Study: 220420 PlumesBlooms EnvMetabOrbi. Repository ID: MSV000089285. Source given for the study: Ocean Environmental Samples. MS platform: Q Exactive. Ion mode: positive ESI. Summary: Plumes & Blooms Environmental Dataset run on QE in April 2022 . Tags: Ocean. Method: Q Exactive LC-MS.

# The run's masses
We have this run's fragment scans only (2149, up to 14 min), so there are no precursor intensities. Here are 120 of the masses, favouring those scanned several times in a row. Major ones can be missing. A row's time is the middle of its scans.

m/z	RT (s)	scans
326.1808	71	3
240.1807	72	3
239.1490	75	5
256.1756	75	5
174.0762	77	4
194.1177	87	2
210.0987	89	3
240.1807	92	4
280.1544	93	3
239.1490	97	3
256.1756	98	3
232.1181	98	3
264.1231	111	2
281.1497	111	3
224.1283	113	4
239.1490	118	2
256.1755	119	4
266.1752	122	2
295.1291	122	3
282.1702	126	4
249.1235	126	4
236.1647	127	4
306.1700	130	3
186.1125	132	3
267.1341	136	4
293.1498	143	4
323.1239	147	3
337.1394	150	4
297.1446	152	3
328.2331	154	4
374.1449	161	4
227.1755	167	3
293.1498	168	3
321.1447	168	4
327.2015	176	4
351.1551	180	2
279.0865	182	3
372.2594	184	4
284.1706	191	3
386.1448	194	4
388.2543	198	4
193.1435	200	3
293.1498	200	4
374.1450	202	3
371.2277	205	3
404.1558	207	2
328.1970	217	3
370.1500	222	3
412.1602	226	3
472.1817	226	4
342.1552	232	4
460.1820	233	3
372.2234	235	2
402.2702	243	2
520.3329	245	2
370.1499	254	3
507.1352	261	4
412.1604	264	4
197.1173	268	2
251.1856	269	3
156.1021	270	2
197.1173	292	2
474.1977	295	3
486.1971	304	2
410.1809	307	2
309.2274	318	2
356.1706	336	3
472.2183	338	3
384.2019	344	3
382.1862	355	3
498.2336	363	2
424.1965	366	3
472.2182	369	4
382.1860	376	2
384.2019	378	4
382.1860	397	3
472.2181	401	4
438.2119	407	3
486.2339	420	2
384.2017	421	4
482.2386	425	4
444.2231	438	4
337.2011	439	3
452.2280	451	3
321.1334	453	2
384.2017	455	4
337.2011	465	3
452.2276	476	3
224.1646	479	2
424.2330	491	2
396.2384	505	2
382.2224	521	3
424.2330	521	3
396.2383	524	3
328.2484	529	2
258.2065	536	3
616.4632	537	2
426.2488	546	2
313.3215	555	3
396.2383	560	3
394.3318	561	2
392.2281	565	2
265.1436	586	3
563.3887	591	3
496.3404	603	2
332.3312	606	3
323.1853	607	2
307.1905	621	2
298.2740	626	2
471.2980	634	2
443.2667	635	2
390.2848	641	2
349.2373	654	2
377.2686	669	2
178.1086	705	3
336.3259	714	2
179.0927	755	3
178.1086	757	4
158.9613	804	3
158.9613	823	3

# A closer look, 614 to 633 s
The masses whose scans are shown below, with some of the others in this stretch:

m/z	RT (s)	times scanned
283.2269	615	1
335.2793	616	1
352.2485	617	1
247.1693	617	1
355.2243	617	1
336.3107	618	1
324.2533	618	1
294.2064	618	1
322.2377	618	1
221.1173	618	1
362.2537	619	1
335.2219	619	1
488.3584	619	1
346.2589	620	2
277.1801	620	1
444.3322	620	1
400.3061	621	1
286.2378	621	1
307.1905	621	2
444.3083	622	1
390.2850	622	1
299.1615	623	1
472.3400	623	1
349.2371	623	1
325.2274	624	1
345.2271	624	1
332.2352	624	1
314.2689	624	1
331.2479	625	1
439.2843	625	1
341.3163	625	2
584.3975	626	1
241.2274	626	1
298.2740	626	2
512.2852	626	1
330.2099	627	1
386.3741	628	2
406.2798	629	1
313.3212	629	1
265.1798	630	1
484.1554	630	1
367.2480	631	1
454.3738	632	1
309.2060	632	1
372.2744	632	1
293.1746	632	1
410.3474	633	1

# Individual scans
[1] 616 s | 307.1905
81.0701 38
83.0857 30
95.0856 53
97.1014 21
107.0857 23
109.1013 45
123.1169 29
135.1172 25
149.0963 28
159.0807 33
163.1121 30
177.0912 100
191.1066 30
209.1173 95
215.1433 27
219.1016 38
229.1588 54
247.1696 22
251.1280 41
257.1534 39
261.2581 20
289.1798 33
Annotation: Ion formula C18H27O4+; adduct and structure open. Confidence 1.00.
Annotated peaks: m/z 81.0701 C6H9+ | m/z 83.0857 C6H11+ | m/z 95.0856 C7H11+ | m/z 97.1014 C7H13+ | m/z 107.0857 C8H11+ | m/z 109.1013 C8H13+ | m/z 123.1169 C9H15+ | m/z 135.1172 C10H15+ | m/z 149.0963 C10H13O+ | m/z 159.0807 C11H11O+ | m/z 163.1121 C11H15O+ | m/z 177.0912 C11H13O2+ | m/z 191.1066 C12H15O2+ | m/z 209.1173 C12H17O3+ | m/z 215.1433 C15H19O+ | m/z 219.1016 C13H15O3+ | m/z 229.1588 C16H21O+ | m/z 247.1696 C16H23O2+ | m/z 251.1280 C14H19O4+ | m/z 257.1534 C17H21O2+ | m/z 289.1798 C18H25O3+

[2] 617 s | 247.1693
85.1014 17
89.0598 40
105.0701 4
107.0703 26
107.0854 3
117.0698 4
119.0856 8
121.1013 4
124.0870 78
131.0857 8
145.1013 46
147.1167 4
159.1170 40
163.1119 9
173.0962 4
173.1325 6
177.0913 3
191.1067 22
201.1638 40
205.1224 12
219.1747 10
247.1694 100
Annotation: Ion formula C16H23O2+; adduct and structure open. Confidence 1.00.
Annotated peaks: m/z 85.1014 C6H13+ | m/z 105.0701 C8H9+ | m/z 107.0854 C8H11+ | m/z 117.0698 C9H9+ | m/z 119.0856 C9H11+ | m/z 121.1013 C9H13+ | m/z 131.0857 C10H11+ | m/z 145.1013 C11H13+ | m/z 147.1167 C11H15+ | m/z 159.1170 C12H15+ | m/z 163.1119 C11H15O+ | m/z 173.0962 C12H13O+ | m/z 173.1325 C13H17+ | m/z 177.0913 C11H13O2+ | m/z 191.1067 C12H15O2+ | m/z 201.1638 C15H21+ | m/z 205.1224 C13H17O2+ | m/z 219.1747 C15H23O+ | m/z 247.1694 precursor

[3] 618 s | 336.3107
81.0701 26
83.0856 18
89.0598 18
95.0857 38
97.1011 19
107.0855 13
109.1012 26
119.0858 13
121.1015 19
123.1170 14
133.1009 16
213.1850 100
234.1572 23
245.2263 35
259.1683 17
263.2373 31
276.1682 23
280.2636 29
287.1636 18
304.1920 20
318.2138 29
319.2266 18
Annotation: Tentative composition C18H42NO4+. This scan alone may not settle the call. Much of the strong signal is not assigned to this ion.

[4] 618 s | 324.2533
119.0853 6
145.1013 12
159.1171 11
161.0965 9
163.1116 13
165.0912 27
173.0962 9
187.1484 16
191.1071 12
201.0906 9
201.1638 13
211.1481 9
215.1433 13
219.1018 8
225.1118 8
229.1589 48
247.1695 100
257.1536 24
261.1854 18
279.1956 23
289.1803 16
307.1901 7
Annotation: Ion formula C19H34NO3+; adduct and structure open. Confidence 1.00.
Annotated peaks: m/z 119.0853 C9H11+ | m/z 145.1013 C11H13+ | m/z 159.1171 C12H15+ | m/z 161.0965 C11H13O+ | m/z 163.1116 C11H15O+ | m/z 165.0912 C10H13O2+ | m/z 173.0962 C12H13O+ | m/z 211.1481 C16H19+ | m/z 229.1589 C16H21O+ | m/z 247.1695 C16H23O2+ | m/z 261.1854 C17H25O2+ | m/z 279.1956 C17H27O3+

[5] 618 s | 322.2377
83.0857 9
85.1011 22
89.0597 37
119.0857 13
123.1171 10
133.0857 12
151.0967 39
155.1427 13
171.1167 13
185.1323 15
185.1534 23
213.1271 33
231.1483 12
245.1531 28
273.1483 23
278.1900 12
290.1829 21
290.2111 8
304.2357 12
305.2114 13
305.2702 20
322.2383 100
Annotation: Ion formula C19H32NO3+; adduct and structure open. Confidence 0.92.
Annotated peaks: m/z 83.0857 C6H11+ | m/z 85.1011 C6H13+ | m/z 119.0857 C9H11+ | m/z 123.1171 C9H15+ | m/z 155.1427 C10H19O+ | m/z 171.1167 C13H15+ | m/z 185.1534 C11H21O2+ | m/z 245.1531 C16H21O2+ | m/z 290.2111 C18H28NO2+ | m/z 305.2114 C19H29O3+ | m/z 322.2383 precursor

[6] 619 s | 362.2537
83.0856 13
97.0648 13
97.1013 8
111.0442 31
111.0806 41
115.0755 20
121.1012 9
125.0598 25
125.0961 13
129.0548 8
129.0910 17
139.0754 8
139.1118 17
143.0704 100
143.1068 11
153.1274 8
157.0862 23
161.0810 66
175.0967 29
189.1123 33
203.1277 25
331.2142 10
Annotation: Ion C18H36NO6+, likely [M+NH4]+ of C18H32O6; structure open. Confidence 0.87.
Annotated peaks: m/z 83.0856 C6H11+ | m/z 97.0648 C6H9O+ | m/z 97.1013 C7H13+ | m/z 111.0442 C6H7O2+ | m/z 111.0806 C7H11O+ | m/z 115.0755 C6H11O2+ | m/z 121.1012 C9H13+ | m/z 125.0598 C7H9O2+ | m/z 125.0961 C8H13O+ | m/z 129.0548 C6H9O3+ | m/z 129.0910 C7H13O2+ | m/z 139.0754 C8H11O2+ | m/z 139.1118 C9H15O+ | m/z 143.0704 C7H11O3+ | m/z 143.1068 C8H15O2+ | m/z 153.1274 C10H17O+ | m/z 157.0862 C8H13O3+ | m/z 161.0810 C7H13O4+ | m/z 175.0967 C8H15O4+ | m/z 189.1123 C9H17O4+ | m/z 203.1277 C10H19O4+

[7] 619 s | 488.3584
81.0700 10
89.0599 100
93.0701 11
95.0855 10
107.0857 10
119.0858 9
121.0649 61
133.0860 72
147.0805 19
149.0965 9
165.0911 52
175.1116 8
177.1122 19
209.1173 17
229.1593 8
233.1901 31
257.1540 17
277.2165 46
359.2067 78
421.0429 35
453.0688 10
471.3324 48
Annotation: [M+NH4]+ of C26H46O7; best candidate, uncertain: CC(C)(C)CC(C)(C)c1ccc(OCCOCCOCCOCCOCCOCCO)cc1. Confidence 0.50.
Annotated peaks: m/z 81.0700 C6H9+ | m/z 93.0701 C7H9+ | m/z 95.0855 C7H11+ | m/z 107.0857 C8H11+ | m/z 119.0858 C9H11+ | m/z 121.0649 C8H9O+ | m/z 147.0805 C10H11O+ | m/z 149.0965 C10H13O+ | m/z 165.0911 C10H13O2+ | m/z 175.1116 C12H15O+ | m/z 209.1173 C12H17O3+ | m/z 229.1593 C16H21O+ | m/z 233.1901 C16H25O+ | m/z 257.1540 C17H21O2+ | m/z 359.2067 C18H31O7+ | m/z 471.3324 C26H47O7+
Structure candidates for C26H46O7 [M+NH4]+, most likely first: CC(C)(C)CC(C)(C)c1ccc(OCCOCCOCCOCCOCCOCCO)cc1 (0.50) | not listed (0.50)

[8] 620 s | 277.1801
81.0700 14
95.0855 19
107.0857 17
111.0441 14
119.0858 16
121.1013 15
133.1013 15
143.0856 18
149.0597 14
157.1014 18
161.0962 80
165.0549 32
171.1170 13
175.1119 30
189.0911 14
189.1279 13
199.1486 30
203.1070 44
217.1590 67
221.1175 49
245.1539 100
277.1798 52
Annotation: Ion formula C17H25O3+; adduct and structure open. Confidence 1.00.
Annotated peaks: m/z 81.0700 C6H9+ | m/z 95.0855 C7H11+ | m/z 107.0857 C8H11+ | m/z 111.0441 C6H7O2+ | m/z 119.0858 C9H11+ | m/z 121.1013 C9H13+ | m/z 133.1013 C10H13+ | m/z 143.0856 C11H11+ | m/z 149.0597 C9H9O2+ | m/z 157.1014 C12H13+ | m/z 161.0962 C11H13O+ | m/z 165.0549 C9H9O3+ | m/z 171.1170 C13H15+ | m/z 175.1119 C12H15O+ | m/z 189.0911 C12H13O2+ | m/z 189.1279 C13H17O+ | m/z 199.1486 C15H19+ | m/z 203.1070 C13H15O2+ | m/z 217.1590 C15H21O+ | m/z 221.1175 C13H17O3+ | m/z 245.1539 C16H21O2+ | m/z 277.1798 precursor

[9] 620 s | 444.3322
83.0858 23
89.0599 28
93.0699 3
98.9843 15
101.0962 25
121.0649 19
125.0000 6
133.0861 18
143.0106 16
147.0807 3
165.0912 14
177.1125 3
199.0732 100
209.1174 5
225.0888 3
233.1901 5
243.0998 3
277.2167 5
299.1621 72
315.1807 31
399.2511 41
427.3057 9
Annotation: Ion C24H46NO6+, likely [M+NH4]+ of C24H42O6; structure open. Much of the strong signal is not assigned to this ion.

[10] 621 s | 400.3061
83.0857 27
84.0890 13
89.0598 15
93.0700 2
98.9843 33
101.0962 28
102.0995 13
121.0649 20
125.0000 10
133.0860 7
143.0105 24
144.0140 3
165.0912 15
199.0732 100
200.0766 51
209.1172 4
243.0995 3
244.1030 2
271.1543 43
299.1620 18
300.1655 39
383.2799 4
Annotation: Ion C22H42NO5+, likely [M+NH4]+ of C22H38O5; structure open. Much of the strong signal is not assigned to this ion.

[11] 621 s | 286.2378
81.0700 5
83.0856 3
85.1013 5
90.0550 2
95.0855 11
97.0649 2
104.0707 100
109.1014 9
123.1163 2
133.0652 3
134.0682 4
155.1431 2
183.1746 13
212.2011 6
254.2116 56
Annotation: Ion formula C16H32NO3+; adduct and structure open. This scan alone may not settle the call. Confidence 0.91.
Annotated peaks: m/z 81.0700 C6H9+ | m/z 85.1013 C6H13+ | m/z 95.0855 C7H11+ | m/z 109.1014 C8H13+ | m/z 183.1746 C12H23O+ | m/z 212.2011 C13H26NO+ | m/z 254.2116 C15H28NO2+

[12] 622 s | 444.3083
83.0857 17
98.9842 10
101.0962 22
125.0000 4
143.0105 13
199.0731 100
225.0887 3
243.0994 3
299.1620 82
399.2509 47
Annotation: Ion C20H47NO7P+, likely [M+NH4]+ of C20H43O7P; structure open. Confidence 0.85.
Annotated peaks: m/z 83.0857 C6H11+ | m/z 98.9842 H4O4P+ | m/z 101.0962 C6H13O+ | m/z 143.0105 C2H8O5P+ | m/z 199.0731 C6H16O5P+ | m/z 299.1620 C12H28O6P+ | m/z 399.2509 C18H40O7P+
Structure candidates for C20H43O7P [M+NH4]+, most likely first: CCCCCCOCCOP(=O)(OCCOCCCC)OCCOCCCC (in silico) (0.10) | not listed (0.90)

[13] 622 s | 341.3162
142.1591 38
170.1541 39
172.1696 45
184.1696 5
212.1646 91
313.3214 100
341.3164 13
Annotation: Ion formula C20H41N2O2+; adduct and structure open. Confidence 1.00.
Annotated peaks: m/z 142.1591 C9H20N+ | m/z 170.1541 C10H20NO+ | m/z 172.1696 C10H22NO+ | m/z 184.1696 C11H22NO+ | m/z 212.1646 C12H22NO2+ | m/z 313.3214 C19H41N2O+ | m/z 341.3164 precursor

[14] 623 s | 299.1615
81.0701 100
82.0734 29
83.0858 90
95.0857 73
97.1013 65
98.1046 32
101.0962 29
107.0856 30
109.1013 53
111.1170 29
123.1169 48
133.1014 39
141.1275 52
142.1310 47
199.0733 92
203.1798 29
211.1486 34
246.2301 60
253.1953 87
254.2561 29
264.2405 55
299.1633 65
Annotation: Likely Bis(2-butoxyethyl) hydrogen phosphate, CCCCOCCOP(=O)(O)OCCOCCCC or a close isomer (C12H27O6P, [M+H]+). Confidence 0.77. Class: Organic phosphoric acids and derivatives. This scan alone may not settle the call.
Annotated peaks: m/z 81.0701 C6H9+ | m/z 83.0858 C6H11+ | m/z 95.0857 C7H11+ | m/z 97.1013 C7H13+ | m/z 101.0962 C6H13O+ | m/z 107.0856 C8H11+ | m/z 109.1013 C8H13+ | m/z 111.1170 C8H15+ | m/z 123.1169 C9H15+ | m/z 133.1014 C10H13+ | m/z 141.1275 C9H17O+ | m/z 199.0733 C6H16O5P+ | m/z 299.1633 precursor
Structure candidates for C12H27O6P [M+H]+, most likely first: Bis(2-butoxyethyl) hydrogen phosphate, CCCCOCCOP(=O)(O)OCCOCCCC (0.28) | not listed (0.72)

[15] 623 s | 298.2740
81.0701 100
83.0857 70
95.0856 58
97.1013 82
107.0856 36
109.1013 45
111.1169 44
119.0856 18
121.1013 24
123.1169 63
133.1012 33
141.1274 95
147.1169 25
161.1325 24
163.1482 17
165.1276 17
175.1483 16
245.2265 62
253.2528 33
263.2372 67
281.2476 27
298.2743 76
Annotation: Ion formula C18H36NO2+; adduct and structure open. Confidence 1.00.
Annotated peaks: m/z 81.0701 C6H9+ | m/z 83.0857 C6H11+ | m/z 95.0856 C7H11+ | m/z 97.1013 C7H13+ | m/z 107.0856 C8H11+ | m/z 109.1013 C8H13+ | m/z 111.1169 C8H15+ | m/z 119.0856 C9H11+ | m/z 121.1013 C9H13+ | m/z 123.1169 C9H15+ | m/z 133.1012 C10H13+ | m/z 141.1274 C9H17O+ | m/z 147.1169 C11H15+ | m/z 161.1325 C12H17+ | m/z 163.1482 C12H19+ | m/z 245.2265 C18H29+ | m/z 253.2528 C17H33O+ | m/z 263.2372 C18H31O+ | m/z 281.2476 C18H33O2+ | m/z 298.2743 precursor

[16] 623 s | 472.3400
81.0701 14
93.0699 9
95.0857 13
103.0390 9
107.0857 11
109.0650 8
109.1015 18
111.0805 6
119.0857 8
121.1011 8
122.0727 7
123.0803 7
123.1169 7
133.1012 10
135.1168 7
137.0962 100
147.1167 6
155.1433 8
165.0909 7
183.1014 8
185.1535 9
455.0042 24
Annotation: By mass alone: 155.1433 C10H19O+, 147.1167 C11H15+, 137.0962 C9H13O+, 135.1168 C10H15+, 133.1012 C10H13+, 123.1169 C9H15+, 123.0803 C8H11O+, 121.1011 C9H13+, 119.0857 C9H11+, 111.0805 C7H11O+, 109.1015 C8H13+, 109.0650 C7H9O+, 107.0857 C8H11+, 103.0390 C4H7O3+, 95.0857 C7H11+, 93.0699 C7H9+, 81.0701 C6H9+.

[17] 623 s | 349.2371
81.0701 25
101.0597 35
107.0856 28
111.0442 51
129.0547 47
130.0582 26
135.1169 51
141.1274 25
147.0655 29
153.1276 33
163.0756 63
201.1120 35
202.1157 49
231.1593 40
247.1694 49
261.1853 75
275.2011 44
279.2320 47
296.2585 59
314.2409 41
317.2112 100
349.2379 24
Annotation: Ion formula C21H33O4+; adduct and structure open. Confidence 0.99.
Annotated peaks: m/z 81.0701 C6H9+ | m/z 101.0597 C5H9O2+ | m/z 107.0856 C8H11+ | m/z 111.0442 C6H7O2+ | m/z 129.0547 C6H9O3+ | m/z 135.1169 C10H15+ | m/z 141.1274 C9H17O+ | m/z 147.0655 C6H11O4+ | m/z 153.1276 C10H17O+ | m/z 163.0756 C10H11O2+ | m/z 201.1120 C10H17O4+ | m/z 231.1593 C12H23O4+ | m/z 247.1694 C16H23O2+ | m/z 261.1853 C17H25O2+ | m/z 275.2011 C18H27O2+ | m/z 279.2320 C18H31O2+ | m/z 317.2112 C20H29O3+ | m/z 349.2379 precursor

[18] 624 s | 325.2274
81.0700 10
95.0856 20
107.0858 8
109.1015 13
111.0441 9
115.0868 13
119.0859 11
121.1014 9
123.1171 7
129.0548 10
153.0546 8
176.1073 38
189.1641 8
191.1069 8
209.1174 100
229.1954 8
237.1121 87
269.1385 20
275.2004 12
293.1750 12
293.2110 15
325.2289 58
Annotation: By mass alone: 123.1171 C9H15+, 121.1014 C9H13+, 119.0859 C9H11+, 115.0868 C5H11N2O+, 111.0441 C6H7O2+, 109.1015 C8H13+, 107.0858 C8H11+, 95.0856 C7H11+, 81.0700 C6H9+.

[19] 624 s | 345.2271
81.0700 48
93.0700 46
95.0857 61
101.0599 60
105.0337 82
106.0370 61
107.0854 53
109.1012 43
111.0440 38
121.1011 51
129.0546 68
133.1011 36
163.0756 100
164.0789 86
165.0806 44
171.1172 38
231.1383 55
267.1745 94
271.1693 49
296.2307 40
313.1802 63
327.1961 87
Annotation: Tentative composition C18H33O6+. Another ion of the same compound would help confirm this. Confidence 0.68.
Annotated peaks: m/z 81.0700 C6H9+ | m/z 93.0700 C7H9+ | m/z 95.0857 C7H11+ | m/z 101.0599 C5H9O2+ | m/z 105.0337 C7H5O+ | m/z 107.0854 C8H11+ | m/z 109.1012 C8H13+ | m/z 111.0440 C6H7O2+ | m/z 121.1011 C9H13+ | m/z 129.0546 C6H9O3+ | m/z 133.1011 C10H13+ | m/z 163.0756 C10H11O2+ | m/z 171.1172 C13H15+ | m/z 231.1383 C15H19O2+

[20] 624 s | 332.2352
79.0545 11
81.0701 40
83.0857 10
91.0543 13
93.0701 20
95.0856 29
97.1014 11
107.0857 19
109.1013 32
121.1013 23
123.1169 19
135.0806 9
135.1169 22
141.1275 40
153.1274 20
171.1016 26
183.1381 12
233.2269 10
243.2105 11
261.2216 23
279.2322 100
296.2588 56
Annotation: Neutral losses: HCl to 296.2588. By mass alone: 153.1274 C10H17O+, 141.1275 C9H17O+, 135.1169 C10H15+, 135.0806 C9H11O+, 123.1169 C9H15+, 121.1013 C9H13+, 109.1013 C8H13+, 107.0857 C8H11+, 97.1014 C7H13+, 95.0856 C7H11+, 93.0701 C7H9+, 91.0543 C7H7+, 83.0857 C6H11+, 81.0701 C6H9+, 79.0545 C6H7+.

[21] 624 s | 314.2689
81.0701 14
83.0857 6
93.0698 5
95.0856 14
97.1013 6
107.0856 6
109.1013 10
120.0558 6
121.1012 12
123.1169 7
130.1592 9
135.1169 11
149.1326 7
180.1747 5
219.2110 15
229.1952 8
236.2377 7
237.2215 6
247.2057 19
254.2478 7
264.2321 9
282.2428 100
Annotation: Ion C18H36NO3+, likely [M+H]+ of C18H35NO3; structure open. Confidence 0.90.
Annotated peaks: m/z 81.0701 C6H9+ | m/z 83.0857 C6H11+ | m/z 93.0698 C7H9+ | m/z 95.0856 C7H11+ | m/z 97.1013 C7H13+ | m/z 107.0856 C8H11+ | m/z 109.1013 C8H13+ | m/z 121.1012 C9H13+ | m/z 123.1169 C9H15+ | m/z 130.1592 C8H20N+ | m/z 135.1169 C10H15+ | m/z 149.1326 C11H17+ | m/z 180.1747 C12H22N+ | m/z 219.2110 C16H27+ | m/z 229.1952 C17H25+ | m/z 236.2377 C16H30N+ | m/z 237.2215 C16H29O+ | m/z 247.2057 C17H27O+ | m/z 254.2478 C16H32NO+ | m/z 264.2321 C17H30NO+ | m/z 282.2428 C17H32NO2+

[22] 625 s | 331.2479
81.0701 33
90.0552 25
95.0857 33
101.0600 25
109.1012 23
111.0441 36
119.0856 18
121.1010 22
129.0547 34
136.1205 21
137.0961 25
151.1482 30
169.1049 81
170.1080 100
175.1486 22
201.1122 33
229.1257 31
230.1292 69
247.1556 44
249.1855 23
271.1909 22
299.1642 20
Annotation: Ion C18H35O5+, likely [M+H]+ of C18H34O5; structure open. Confidence 0.73.
Annotated peaks: m/z 81.0701 C6H9+ | m/z 95.0857 C7H11+ | m/z 101.0600 C5H9O2+ | m/z 109.1012 C8H13+ | m/z 111.0441 C6H7O2+ | m/z 119.0856 C9H11+ | m/z 121.1010 C9H13+ | m/z 129.0547 C6H9O3+ | m/z 137.0961 C9H13O+ | m/z 151.1482 C11H19+ | m/z 175.1486 C13H19+ | m/z 201.1122 C10H17O4+ | m/z 249.1855 C16H25O2+ | m/z 271.1909 C15H27O4+

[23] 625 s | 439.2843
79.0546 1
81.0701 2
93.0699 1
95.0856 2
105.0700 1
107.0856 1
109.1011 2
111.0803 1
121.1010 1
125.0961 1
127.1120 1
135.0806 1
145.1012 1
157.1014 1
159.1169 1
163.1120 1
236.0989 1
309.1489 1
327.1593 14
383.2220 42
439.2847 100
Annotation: Tentative composition C28H39O4+. Confidence 0.84.
Annotated peaks: m/z 81.0701 C6H9+ | m/z 95.0856 C7H11+ | m/z 327.1593 C20H23O4+ | m/z 383.2220 C24H31O4+ | m/z 439.2847 precursor

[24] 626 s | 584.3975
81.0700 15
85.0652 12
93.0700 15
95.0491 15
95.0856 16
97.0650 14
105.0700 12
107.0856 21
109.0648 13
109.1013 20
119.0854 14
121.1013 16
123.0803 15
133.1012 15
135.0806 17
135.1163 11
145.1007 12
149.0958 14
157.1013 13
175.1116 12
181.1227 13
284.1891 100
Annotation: By mass alone: 157.1013 C12H13+, 145.1007 C11H13+, 135.0806 C9H11O+, 133.1012 C10H13+, 123.0803 C8H11O+, 121.1013 C9H13+, 119.0854 C9H11+, 109.1013 C8H13+, 109.0648 C7H9O+, 107.0856 C8H11+, 105.0700 C8H9+, 97.0650 C6H9O+, 95.0856 C7H11+, 95.0491 C6H7O+, 93.0700 C7H9+, 85.0652 C5H9O+, 81.0700 C6H9+.

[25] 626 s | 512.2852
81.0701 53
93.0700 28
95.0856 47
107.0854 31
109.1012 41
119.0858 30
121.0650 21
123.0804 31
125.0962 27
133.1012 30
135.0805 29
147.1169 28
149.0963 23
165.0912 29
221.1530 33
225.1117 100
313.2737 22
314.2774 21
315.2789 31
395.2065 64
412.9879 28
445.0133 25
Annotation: Tentative composition C26H42NO9+. Confidence 0.56.
Annotated peaks: m/z 81.0701 C6H9+ | m/z 93.0700 C7H9+ | m/z 95.0856 C7H11+ | m/z 107.0854 C8H11+ | m/z 109.1012 C8H13+ | m/z 119.0858 C9H11+ | m/z 121.0650 C8H9O+ | m/z 123.0804 C8H11O+ | m/z 125.0962 C8H13O+ | m/z 133.1012 C10H13+ | m/z 135.0805 C9H11O+ | m/z 147.1169 C11H15+ | m/z 149.0963 C10H13O+ | m/z 165.0912 C10H13O2+ | m/z 221.1530 C14H21O2+ | m/z 225.1117 C12H17O4+ | m/z 313.2737 C19H37O3+ | m/z 395.2065 C21H31O7+

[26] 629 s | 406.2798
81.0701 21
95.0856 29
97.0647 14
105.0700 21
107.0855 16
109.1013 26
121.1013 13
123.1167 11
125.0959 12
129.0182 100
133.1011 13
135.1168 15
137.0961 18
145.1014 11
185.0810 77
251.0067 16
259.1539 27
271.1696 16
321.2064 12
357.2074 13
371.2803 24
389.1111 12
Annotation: Ion C20H40NO7+, likely [M+NH4]+ of C20H36O7; structure open. This scan alone may not settle the call. Confidence 0.92.
Annotated peaks: m/z 81.0701 C6H9+ | m/z 95.0856 C7H11+ | m/z 97.0647 C6H9O+ | m/z 105.0700 C8H9+ | m/z 107.0855 C8H11+ | m/z 109.1013 C8H13+ | m/z 121.1013 C9H13+ | m/z 123.1167 C9H15+ | m/z 125.0959 C8H13O+ | m/z 129.0182 C5H5O4+ | m/z 133.1011 C10H13+ | m/z 135.1168 C10H15+ | m/z 137.0961 C9H13O+ | m/z 145.1014 C11H13+ | m/z 185.0810 C9H13O4+ | m/z 259.1539 C13H23O5+ | m/z 321.2064 C19H29O4+

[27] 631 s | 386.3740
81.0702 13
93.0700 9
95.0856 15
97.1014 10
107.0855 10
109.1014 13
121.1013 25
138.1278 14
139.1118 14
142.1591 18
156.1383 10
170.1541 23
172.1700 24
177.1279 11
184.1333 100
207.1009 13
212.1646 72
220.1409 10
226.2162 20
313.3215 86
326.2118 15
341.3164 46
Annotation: Tentative composition C22H48N3O2+. This scan alone may not settle the call. Confidence 0.80.
Annotated peaks: m/z 81.0702 C6H9+ | m/z 93.0700 C7H9+ | m/z 95.0856 C7H11+ | m/z 97.1014 C7H13+ | m/z 107.0855 C8H11+ | m/z 109.1014 C8H13+ | m/z 121.1013 C9H13+ | m/z 138.1278 C9H16N+ | m/z 139.1118 C9H15O+ | m/z 142.1591 C9H20N+ | m/z 156.1383 C9H18NO+ | m/z 170.1541 C10H20NO+ | m/z 172.1700 C10H22NO+ | m/z 177.1279 C12H17O+ | m/z 184.1333 C10H18NO2+ | m/z 212.1646 C12H22NO2+ | m/z 226.2162 C14H28NO+ | m/z 313.3215 C19H41N2O+ | m/z 341.3164 C20H41N2O2+

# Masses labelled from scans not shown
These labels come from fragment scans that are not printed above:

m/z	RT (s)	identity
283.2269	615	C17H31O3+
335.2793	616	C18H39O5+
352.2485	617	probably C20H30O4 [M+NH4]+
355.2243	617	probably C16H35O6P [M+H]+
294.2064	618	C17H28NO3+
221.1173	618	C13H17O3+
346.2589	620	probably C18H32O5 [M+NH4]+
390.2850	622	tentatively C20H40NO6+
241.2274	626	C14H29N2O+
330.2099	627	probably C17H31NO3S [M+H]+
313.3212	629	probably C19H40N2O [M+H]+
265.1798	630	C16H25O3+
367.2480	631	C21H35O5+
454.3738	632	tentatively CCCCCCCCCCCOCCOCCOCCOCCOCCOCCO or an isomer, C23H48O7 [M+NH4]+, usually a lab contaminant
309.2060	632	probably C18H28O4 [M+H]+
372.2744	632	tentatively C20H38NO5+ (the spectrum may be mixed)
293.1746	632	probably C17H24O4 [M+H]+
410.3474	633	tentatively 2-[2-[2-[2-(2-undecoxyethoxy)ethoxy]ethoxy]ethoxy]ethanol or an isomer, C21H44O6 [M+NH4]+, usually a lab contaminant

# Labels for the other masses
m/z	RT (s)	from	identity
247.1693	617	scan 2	C16H23O2+
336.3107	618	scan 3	tentatively C18H42NO4+ (the spectrum may be mixed)
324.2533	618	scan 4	C19H34NO3+
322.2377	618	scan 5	C19H32NO3+
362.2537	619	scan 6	probably C18H32O6 [M+NH4]+
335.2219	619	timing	probably [M+H]+ of the molecule that gives 352.2485 (C20H30O4)
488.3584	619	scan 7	tentatively CC(C)(C)CC(C)(C)c1ccc(OCCOCCOCCOCCOCCOCCO)cc1, C26H46O7 [M+NH4]+, usually a lab contaminant
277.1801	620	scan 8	C17H25O3+
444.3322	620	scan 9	probably C24H42O6 [M+NH4]+ (the spectrum may be mixed)
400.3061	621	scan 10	probably C22H38O5 [M+NH4]+ (the spectrum may be mixed)
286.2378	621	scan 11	probably C16H32NO3+
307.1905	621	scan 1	C18H27O4+
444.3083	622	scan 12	probably C20H43O7P [M+NH4]+
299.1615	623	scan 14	likely Bis(2-butoxyethyl) hydrogen phosphate or an isomer, C12H27O6P [M+H]+, usually a lab contaminant
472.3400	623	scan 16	unlabelled
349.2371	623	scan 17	C21H33O4+
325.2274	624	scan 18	unlabelled
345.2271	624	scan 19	tentatively C18H33O6+
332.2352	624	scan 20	unlabelled
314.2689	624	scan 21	probably C18H35NO3 [M+H]+
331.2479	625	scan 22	probably C18H34O5 [M+H]+
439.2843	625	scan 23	tentatively C28H39O4+
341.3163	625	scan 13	C20H41N2O2+
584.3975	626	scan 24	unlabelled
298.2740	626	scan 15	C18H36NO2+
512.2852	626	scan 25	tentatively C26H42NO9+
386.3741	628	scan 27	tentatively C22H48N3O2+
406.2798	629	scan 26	probably C20H36O7 [M+NH4]+
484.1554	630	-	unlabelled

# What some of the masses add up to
- At 617 s, 2 masses probably come from one molecule, C20H30O4: 352.2485 [M+NH4]+ and 335.2219 [M+H]+.